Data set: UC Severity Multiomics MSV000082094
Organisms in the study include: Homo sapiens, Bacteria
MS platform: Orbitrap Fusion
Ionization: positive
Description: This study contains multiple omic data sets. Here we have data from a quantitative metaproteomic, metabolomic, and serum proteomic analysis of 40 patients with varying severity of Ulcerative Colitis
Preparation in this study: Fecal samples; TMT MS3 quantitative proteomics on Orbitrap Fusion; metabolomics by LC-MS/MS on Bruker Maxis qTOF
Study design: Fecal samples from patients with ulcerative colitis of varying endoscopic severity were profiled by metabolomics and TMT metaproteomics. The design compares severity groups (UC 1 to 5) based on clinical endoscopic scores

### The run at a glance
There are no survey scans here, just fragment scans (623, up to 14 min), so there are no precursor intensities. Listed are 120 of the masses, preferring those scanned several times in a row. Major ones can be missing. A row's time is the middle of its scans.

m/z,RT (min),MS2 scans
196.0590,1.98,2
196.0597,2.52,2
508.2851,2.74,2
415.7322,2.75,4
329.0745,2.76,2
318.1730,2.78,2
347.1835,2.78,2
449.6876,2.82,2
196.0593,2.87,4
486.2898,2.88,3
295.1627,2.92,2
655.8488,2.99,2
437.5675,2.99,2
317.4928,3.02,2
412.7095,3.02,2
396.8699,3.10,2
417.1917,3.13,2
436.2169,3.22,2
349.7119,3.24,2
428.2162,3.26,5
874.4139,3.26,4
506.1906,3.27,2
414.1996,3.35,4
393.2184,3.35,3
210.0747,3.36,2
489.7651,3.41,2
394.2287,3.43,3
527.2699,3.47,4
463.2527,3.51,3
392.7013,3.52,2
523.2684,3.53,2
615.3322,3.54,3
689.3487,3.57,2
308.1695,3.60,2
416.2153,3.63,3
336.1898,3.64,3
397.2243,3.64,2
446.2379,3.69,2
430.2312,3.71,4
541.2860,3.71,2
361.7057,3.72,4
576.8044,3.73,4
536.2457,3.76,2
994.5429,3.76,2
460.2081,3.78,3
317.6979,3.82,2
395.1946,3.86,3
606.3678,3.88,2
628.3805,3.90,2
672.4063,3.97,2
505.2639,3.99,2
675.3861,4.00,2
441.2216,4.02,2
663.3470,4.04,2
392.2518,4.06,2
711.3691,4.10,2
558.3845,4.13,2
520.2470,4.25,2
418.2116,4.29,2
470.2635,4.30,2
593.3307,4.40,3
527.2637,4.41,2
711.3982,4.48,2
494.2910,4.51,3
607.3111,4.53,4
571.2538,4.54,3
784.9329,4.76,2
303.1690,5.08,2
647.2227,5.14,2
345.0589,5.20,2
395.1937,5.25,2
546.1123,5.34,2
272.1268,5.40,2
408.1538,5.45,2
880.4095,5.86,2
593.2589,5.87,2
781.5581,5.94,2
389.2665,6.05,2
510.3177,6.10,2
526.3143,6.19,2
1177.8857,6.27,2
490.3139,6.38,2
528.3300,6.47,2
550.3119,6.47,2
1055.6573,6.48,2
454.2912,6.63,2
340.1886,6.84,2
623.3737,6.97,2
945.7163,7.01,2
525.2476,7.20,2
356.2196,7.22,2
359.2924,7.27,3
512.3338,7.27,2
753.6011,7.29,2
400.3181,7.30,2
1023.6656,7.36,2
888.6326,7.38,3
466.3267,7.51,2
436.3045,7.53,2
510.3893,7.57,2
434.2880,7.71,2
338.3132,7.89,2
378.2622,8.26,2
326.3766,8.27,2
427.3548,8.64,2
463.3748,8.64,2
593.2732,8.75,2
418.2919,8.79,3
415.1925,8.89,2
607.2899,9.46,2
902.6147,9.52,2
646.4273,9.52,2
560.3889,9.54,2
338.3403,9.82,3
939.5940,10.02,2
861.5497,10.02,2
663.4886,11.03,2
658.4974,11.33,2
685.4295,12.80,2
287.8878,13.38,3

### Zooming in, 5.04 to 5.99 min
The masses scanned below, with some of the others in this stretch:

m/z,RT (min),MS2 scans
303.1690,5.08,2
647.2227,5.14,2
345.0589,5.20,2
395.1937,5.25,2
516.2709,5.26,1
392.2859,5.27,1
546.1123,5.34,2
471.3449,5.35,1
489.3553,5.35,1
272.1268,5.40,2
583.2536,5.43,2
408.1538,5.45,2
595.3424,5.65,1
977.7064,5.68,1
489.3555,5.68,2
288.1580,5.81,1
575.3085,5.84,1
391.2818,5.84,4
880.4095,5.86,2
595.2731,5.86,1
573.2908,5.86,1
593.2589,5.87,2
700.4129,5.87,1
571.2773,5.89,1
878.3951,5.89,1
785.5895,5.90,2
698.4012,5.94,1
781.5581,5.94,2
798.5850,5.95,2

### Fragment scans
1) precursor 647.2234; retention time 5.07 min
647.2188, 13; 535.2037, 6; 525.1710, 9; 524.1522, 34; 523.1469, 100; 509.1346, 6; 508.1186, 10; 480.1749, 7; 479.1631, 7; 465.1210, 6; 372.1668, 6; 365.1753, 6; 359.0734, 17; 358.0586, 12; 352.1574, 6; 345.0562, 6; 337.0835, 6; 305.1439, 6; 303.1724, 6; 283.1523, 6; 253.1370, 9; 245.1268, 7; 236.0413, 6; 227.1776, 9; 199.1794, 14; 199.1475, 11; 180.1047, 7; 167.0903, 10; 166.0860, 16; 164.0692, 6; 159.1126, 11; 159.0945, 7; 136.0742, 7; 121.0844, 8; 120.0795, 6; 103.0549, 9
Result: By mass alone: 166.0860 C9H12NO2+, 159.1126 C7H15N2O2+.

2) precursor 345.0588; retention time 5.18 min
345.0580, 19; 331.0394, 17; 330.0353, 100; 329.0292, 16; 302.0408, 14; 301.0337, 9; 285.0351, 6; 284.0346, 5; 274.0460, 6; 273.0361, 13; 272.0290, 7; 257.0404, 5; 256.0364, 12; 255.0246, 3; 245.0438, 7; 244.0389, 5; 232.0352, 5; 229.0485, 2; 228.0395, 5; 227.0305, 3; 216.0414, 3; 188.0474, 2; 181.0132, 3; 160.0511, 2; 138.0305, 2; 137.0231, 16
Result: Ion C17H13O8+, likely [M+H]+ of C17H12O8; structure open. Estimated probability 0.97.
Peak assignments: 137.0231 C7H5O3+; 245.0438 C13H9O5+ loss of C4H4O3; 256.0364 C14H8O5+•; 301.0337 C15H9O7+ loss of C2H4O; 302.0408 C15H10O7+•; 329.0292 C16H9O8+ loss of CH4; 330.0353 C16H10O8+•; 345.0580 C17H13O8+ precursor
Possible structures for C17H12O8 [M+H]+ (probability): 5,3',4'-Trihydroxy-3-methoxy-6,7-methylenedioxyflavone, COc1c(-c2ccc(O)c(O)c2)oc2cc3c(c(O)c2c1=O)OCO3, p=0.48; Wharangin, COc1c(-c2ccc(O)c(O)c2)oc2c3c(cc(O)c2c1=O)OCO3, p=0.06; other, p=0.46

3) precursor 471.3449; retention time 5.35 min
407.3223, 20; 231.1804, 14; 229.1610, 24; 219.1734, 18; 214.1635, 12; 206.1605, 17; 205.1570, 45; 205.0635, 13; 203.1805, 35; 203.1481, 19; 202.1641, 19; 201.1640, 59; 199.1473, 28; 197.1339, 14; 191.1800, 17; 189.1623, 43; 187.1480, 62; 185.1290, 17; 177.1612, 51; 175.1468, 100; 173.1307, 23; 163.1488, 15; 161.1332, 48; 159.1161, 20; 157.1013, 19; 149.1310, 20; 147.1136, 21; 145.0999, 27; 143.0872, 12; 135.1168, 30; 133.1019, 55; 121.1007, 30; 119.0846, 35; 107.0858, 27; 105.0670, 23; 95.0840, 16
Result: Ion C30H47O4+, likely [M+H]+ of C30H46O4; structure open.

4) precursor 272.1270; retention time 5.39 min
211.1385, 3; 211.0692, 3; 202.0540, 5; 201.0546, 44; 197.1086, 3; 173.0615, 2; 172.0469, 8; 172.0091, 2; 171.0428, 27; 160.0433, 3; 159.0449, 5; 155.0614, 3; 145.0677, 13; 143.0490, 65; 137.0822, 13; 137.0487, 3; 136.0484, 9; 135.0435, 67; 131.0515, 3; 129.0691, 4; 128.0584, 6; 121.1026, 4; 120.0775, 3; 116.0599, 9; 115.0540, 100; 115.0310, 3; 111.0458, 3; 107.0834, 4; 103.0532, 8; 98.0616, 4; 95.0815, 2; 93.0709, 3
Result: Piperyline, C16H17NO3, [M+H]+, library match (level 2). SMILES O=C(C=CC=Cc1ccc2c(c1)OCO2)N1CCCC1.
Peak assignments: 103.0532 C8H7+ loss of C8H11NO3; 115.0540 C9H7+ loss of C7H11NO3; 135.0435 C8H7O2+ loss of C8H11NO; 137.0822 C8H11NO+•; 143.0490 C10H7O+ loss of C6H11NO2; 171.0428 C11H7O2+ loss of C5H11NO; 201.0546 C12H9O3+ loss of C4H9N

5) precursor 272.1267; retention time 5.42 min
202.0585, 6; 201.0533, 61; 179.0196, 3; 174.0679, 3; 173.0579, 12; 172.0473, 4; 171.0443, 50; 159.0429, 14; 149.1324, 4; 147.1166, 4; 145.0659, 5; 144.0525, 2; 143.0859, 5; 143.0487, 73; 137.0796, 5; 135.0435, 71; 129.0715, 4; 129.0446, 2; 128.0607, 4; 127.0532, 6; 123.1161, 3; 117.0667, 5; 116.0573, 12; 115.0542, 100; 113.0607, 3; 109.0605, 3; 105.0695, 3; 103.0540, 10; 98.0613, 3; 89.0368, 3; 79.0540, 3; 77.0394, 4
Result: [M+H]+, C16H17NO3, O=C(C=CC=Cc1ccc2c(c1)OCO2)N1CCCC1, Piperyline [level 2].
Peak assignments: 103.0540 C8H7+ loss of C8H11NO3; 115.0542 C9H7+ loss of C7H11NO3; 135.0435 C8H7O2+ loss of C8H11NO; 143.0487 C10H7O+ loss of C6H11NO2; 159.0429 C10H7O2+ loss of C6H11NO; 171.0443 C11H7O2+ loss of C5H11NO; 201.0533 C12H9O3+ loss of C4H9N

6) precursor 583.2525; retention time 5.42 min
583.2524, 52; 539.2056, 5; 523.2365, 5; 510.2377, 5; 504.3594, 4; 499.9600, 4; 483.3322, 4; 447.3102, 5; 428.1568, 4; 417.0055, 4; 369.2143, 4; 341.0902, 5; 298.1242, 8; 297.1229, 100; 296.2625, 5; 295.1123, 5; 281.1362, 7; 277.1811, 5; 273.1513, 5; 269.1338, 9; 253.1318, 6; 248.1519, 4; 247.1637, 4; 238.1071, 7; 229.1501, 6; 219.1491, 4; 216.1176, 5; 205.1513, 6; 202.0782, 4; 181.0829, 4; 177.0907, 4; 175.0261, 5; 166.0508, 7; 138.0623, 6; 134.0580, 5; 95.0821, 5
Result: Ion C33H35N4O6+, likely [M+H]+ of C33H34N4O6; structure open. Estimated probability 0.90.
Peak assignments: 177.0907 C11H13O2+; 219.1491 C13H19N2O+; 238.1071 C12H16NO4+; 247.1637 C11H23N2O4+; 253.1318 C16H17N2O+; 297.1229 C17H17N2O3+; 341.0902 C21H13N2O3+; 510.2377 C31H32N3O4+ loss of C2H3NO2; 583.2524 C33H35N4O6+ precursor

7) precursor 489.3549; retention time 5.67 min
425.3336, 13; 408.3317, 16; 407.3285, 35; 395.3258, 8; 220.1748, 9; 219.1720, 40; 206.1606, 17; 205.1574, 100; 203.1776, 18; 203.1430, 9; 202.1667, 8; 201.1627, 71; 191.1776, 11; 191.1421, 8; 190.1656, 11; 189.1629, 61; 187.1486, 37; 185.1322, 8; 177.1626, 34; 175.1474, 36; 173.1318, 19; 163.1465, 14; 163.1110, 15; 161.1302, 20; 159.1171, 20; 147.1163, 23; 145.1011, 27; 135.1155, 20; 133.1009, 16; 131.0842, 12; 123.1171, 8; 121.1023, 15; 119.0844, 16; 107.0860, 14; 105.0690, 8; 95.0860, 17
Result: Tentative: euscaphic acid (C30H48O5, [M+H]+), C(=O)(O)C12CCC(C)C(C)(O)C1C1=CCC3C4(C)CC(O)C(O)C(C)(C)C4CCC3(C)C1(C)CC2, or a close isomer. The isomer arjunic acid (CC1(C)CCC2(C(=O)O)CCC3(C)C(=CCC4C5(C)CC(O)C(O)C(C)(C)C5CCC43C)C2C1O) fits about as well.
Peak assignments: 105.0690 C8H9+; 107.0860 C8H11+; 119.0844 C9H11+; 131.0842 C10H11+; 133.1009 C10H13+; 135.1155 C10H15+; 145.1011 C11H13+; 147.1163 C11H15+; 159.1171 C12H15+; 163.1110 C11H15O+; 173.1318 C13H17+; 175.1474 C13H19+; 177.1626 C13H21+; 189.1629 C14H21+; 201.1627 C15H21+; 205.1574 C14H21O+; 407.3285 C29H43O+

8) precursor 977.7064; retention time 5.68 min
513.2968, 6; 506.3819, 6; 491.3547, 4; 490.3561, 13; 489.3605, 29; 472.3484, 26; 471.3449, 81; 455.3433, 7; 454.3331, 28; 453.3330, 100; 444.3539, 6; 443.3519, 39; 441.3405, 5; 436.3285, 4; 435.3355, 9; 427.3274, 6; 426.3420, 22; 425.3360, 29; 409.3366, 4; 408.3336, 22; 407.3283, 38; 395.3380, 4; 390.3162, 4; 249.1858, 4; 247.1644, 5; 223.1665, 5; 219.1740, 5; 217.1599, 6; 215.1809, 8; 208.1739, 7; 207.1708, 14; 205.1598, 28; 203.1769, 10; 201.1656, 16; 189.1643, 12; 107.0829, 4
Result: Elutes with scan 7, and together they fit one molecule, C30H48O5, as [M+H]+ there and [2M+H]+ here. The ion is then C60H97O10+.
Peak assignments: 219.1740 C15H23O+; 407.3283 C29H43O+; 443.3519 C29H47O3+; 453.3330 C30H45O3+; 471.3449 C30H47O4+; 490.3561 C37H46+•; 491.3547 C26H51O8+; 513.2968 C34H41O4+

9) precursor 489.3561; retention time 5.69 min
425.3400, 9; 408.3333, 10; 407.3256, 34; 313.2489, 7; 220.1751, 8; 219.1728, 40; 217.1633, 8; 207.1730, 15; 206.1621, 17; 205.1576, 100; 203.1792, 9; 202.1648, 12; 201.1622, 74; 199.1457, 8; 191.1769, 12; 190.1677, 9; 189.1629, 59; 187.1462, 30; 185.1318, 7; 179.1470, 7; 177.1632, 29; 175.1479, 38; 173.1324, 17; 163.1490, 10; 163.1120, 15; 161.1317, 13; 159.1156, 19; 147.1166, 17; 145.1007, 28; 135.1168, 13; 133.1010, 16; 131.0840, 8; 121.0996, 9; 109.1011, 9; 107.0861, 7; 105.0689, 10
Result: [M+H]+ of C30H48O5. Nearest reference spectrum euscaphic acid, CC1CCC2(C(=O)O)CCC3(C)C(=CCC4C5(C)CC(O)C(O)C(C)(C)C5CCC43C)C2C1(C)O; the fit is partial, so an isomer is as likely.
Peak assignments: 105.0689 C8H9+; 107.0861 C8H11+; 109.1011 C8H13+; 133.1010 C10H13+; 135.1168 C10H15+; 145.1007 C11H13+; 147.1166 C11H15+; 159.1156 C12H15+; 161.1317 C12H17+; 163.1120 C11H15O+; 173.1324 C13H17+; 175.1479 C13H19+; 177.1632 C13H21+; 189.1629 C14H21+; 201.1622 C15H21+; 205.1576 C14H21O+; 207.1730 C14H23O+; 219.1728 C15H23O+; 425.3400 C29H45O2+ loss of CH2O2 + H2O

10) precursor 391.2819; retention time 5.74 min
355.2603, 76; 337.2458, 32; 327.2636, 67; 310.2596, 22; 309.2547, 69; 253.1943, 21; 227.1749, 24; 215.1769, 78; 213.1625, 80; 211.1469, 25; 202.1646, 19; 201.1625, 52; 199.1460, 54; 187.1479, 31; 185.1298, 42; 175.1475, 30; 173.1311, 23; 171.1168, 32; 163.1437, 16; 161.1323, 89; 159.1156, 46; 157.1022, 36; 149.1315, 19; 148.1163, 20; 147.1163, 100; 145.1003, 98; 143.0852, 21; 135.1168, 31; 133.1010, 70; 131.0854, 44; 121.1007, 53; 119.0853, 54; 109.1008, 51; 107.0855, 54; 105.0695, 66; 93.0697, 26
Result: Ion C24H39O4+, likely [M+H]+ of C24H38O4; structure open. Estimated probability 0.76.
Peak assignments: 93.0697 C7H9+; 105.0695 C8H9+; 107.0855 C8H11+; 109.1008 C8H13+; 119.0853 C9H11+; 121.1007 C9H13+; 131.0854 C10H11+; 133.1010 C10H13+; 135.1168 C10H15+; 143.0852 C11H11+; 145.1003 C11H13+; 147.1163 C11H15+; 149.1315 C11H17+; 159.1156 C12H15+; 161.1323 C12H17+; 171.1168 C13H15+; 173.1311 C13H17+; 175.1475 C13H19+; 187.1479 C14H19+; 201.1625 C15H21+ loss of C9H18O4; 211.1469 C16H19+; 213.1625 C16H21+ loss of C8H18O4
Possible structures (probability): CC(CCC(=O)O)C1CCC2C3CC(=O)C4CC(O)CCC4(C)C3CCC12C as [M+H]+, p=0.16; 3beta,7beta-Dihydroxychol-5-en-24-oic Acid, CC(CCC(=O)O)C1CCC2C3C(O)C=C4CC(O)CCC4(C)C3CCC12C as [M+H]+, p=0.06; Muricholic acid, CC(CCC(=O)O)C1CCC2C3C(O)C(O)C4CC(O)CCC4(C)C3CCC12C as [M+H-H2O]+, p=0.04; 12alpha-hydroxy-3-oxo-5beta-cholan-24-oate, CC(CCC(=O)O)C1CCC2C3CCC4CC(=O)CCC4(C)C3CC(O)C12C as [M+H]+, p=0.04; other, p=0.70

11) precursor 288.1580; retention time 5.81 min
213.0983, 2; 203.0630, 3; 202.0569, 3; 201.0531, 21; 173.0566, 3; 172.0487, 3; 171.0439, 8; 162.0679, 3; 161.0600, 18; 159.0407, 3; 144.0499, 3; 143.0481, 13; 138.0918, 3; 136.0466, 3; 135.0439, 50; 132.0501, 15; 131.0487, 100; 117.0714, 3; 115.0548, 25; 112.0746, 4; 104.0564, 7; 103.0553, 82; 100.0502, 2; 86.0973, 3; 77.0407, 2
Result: Ion formula C17H22NO3+; adduct and structure open. Estimated probability 0.98. Likely class: Benzodioxoles. This scan alone may not settle the call.
Peak assignments: 112.0746 C6H10NO+ loss of C11H12O2; 115.0548 C9H7+ loss of C8H15NO3; 131.0487 C9H7O+ loss of C8H15NO2; 135.0439 C8H7O2+ loss of C9H15NO; 143.0481 C10H7O+ loss of C7H15NO2; 161.0600 C10H9O2+ loss of C7H13NO; 171.0439 C11H7O2+ loss of C6H15NO; 201.0531 C12H9O3+ loss of C5H13N

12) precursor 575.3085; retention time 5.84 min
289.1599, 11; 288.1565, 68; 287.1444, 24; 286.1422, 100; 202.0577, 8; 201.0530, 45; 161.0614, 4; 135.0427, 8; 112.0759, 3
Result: Ion formula C34H43N2O6+; adduct and structure open. Estimated probability 0.93.
Peak assignments: 135.0427 C8H7O2+; 201.0530 C12H9O3+; 286.1422 C17H20NO3+

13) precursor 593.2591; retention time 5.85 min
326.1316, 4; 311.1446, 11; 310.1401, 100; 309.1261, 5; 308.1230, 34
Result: Ion formula C34H38N2NaO6+; adduct and structure open. Another ion of the same compound would help confirm this. Estimated probability 0.98.
Peak assignments: 308.1230 C14H21NaO6+•; 310.1401 C17H21NNaO3+

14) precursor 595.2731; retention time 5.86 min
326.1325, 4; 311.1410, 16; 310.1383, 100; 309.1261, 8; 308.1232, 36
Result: Ion C34H40N2NaO6+, likely [M+Na]+ of C34H40N2O6; structure open. Another ion of the same compound would help confirm this. Estimated probability 0.91.

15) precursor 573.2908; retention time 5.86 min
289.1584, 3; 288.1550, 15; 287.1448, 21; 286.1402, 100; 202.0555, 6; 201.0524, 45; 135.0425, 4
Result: Elutes with scan 14, and the two masses fit one molecule, C34H40N2O6, as [M+Na]+ there and [M+H]+ here. So this ion is probably C34H41N2O6+.
Peak assignments: 286.1402 C14H22O6+•

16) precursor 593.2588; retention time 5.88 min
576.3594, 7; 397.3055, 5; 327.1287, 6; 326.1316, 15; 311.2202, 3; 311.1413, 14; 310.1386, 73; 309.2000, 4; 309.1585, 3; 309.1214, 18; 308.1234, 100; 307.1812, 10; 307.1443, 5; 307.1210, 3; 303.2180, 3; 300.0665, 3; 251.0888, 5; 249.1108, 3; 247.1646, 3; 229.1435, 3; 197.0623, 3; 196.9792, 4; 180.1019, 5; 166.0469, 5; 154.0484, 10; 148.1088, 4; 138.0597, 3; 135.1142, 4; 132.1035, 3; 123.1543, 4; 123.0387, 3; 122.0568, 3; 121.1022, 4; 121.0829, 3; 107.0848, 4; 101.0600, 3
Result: Ion formula C34H38N2NaO6+; adduct and structure open. Another ion of the same compound would help confirm this. Estimated probability 0.98.
Peak assignments: 154.0484 C7H8NO3+; 166.0469 C6H9NNaO3+; 180.1019 C10H14NO2+; 196.9792 C4H2N2NaO6+; 251.0888 C11H16NaO5+; 308.1234 C17H19NNaO3+

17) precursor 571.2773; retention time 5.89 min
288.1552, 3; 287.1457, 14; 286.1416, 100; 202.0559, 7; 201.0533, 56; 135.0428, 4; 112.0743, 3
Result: Ion formula C34H39N2O6+; adduct and structure open. Estimated probability 1.00.
Peak assignments: 135.0428 C8H7O2+; 201.0533 C12H9O3+; 286.1416 C17H20NO3+

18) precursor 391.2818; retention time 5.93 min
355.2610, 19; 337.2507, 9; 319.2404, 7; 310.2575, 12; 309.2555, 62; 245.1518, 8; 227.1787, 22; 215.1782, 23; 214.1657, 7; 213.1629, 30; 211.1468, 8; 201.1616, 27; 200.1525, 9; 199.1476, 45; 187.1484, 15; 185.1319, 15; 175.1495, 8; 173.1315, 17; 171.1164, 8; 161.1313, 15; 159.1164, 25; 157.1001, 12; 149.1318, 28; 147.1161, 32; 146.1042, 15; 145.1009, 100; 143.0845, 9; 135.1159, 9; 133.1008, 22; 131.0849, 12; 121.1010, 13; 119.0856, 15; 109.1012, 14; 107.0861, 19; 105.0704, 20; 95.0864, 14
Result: Level 2: 12-Ketolithocholic acid | C24H38O4 | [M+H]+ | CC(CCC(=O)O)C1CCC2C3CCC4CC(O)CCC4(C)C3CC(=O)C12C.
Peak assignments: 105.0704 C8H9+; 107.0861 C8H11+; 109.1012 C8H13+; 119.0856 C9H11+; 121.1010 C9H13+; 131.0849 C10H11+; 133.1008 C10H13+; 135.1159 C10H15+; 145.1009 C11H13+; 147.1161 C11H15+; 149.1318 C11H17+; 157.1001 C12H13+; 159.1164 C12H15+; 161.1313 C12H17+; 171.1164 C13H15+; 173.1315 C13H17+; 185.1319 C14H17+; 187.1484 C14H19+; 199.1476 C15H19+ loss of C9H20O4; 213.1629 C16H21+ loss of C8H18O4; 215.1782 C16H23+ loss of C8H16O4; 227.1787 C17H23+ loss of C7H16O4; 245.1518 C16H21O2+ loss of C8H18O2; 309.2555 C23H33+; 319.2404 C24H31+; 337.2507 C24H33O+ loss of 3 H2O; 355.2610 C24H35O2+ loss of 2 H2O

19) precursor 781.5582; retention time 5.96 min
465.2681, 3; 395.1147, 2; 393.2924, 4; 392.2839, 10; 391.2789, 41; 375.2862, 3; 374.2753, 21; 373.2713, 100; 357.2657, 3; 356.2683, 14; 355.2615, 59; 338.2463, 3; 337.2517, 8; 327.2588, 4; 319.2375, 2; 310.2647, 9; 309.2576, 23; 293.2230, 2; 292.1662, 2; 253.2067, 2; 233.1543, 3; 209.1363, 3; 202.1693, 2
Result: Ion formula C48H77O8+; adduct and structure open. Estimated probability 1.00.
Peak assignments: 309.2576 C23H33+; 337.2517 C24H33O+; 355.2615 C24H35O2+; 356.2683 C24H36O2+•; 373.2713 C24H37O3+

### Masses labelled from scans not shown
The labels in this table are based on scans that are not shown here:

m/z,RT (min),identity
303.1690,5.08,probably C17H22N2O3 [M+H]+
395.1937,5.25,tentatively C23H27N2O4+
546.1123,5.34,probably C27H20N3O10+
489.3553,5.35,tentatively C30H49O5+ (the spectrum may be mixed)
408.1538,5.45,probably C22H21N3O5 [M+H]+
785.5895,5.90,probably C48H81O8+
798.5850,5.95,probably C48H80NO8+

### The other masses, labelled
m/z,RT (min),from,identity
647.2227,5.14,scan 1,not assigned
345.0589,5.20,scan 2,probably C17H12O8 [M+H]+
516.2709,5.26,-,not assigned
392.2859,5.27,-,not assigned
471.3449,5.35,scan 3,probably C30H46O4 [M+H]+
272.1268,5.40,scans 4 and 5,"putatively Piperyline, C16H17NO3 [M+H]+"
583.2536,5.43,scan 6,probably C33H34N4O6 [M+H]+
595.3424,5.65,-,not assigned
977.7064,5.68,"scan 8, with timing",probably [2M+H]+ of the molecule that gives 489.3555 (tentatively euscaphic acid or an isomer)
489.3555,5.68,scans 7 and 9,"tentatively euscaphic acid or an isomer, C30H48O5 [M+H]+"
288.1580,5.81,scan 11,probably C17H22NO3+
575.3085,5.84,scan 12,C34H43N2O6+
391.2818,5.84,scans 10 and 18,"putatively 12-Ketolithocholic acid, C24H38O4 [M+H]+"
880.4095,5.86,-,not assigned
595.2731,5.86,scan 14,probably C34H40N2O6 [M+Na]+
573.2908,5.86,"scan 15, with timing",probably [M+H]+ of the molecule that gives 595.2731 (C34H40N2O6)
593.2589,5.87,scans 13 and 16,probably C34H38N2NaO6+
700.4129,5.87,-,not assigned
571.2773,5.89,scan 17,C34H39N2O6+
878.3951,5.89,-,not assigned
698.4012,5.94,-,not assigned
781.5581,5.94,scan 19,C48H77O8+

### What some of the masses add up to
- At 5.68 min, 2 masses probably come from one molecule, tentatively euscaphic acid or an isomer (C30H48O5): 489.3555 [M+H]+ and 977.7064 [2M+H]+.
- At 5.86 min, 2 masses probably come from one molecule, C34H40N2O6: 595.2731 [M+Na]+ and 573.2908 [M+H]+.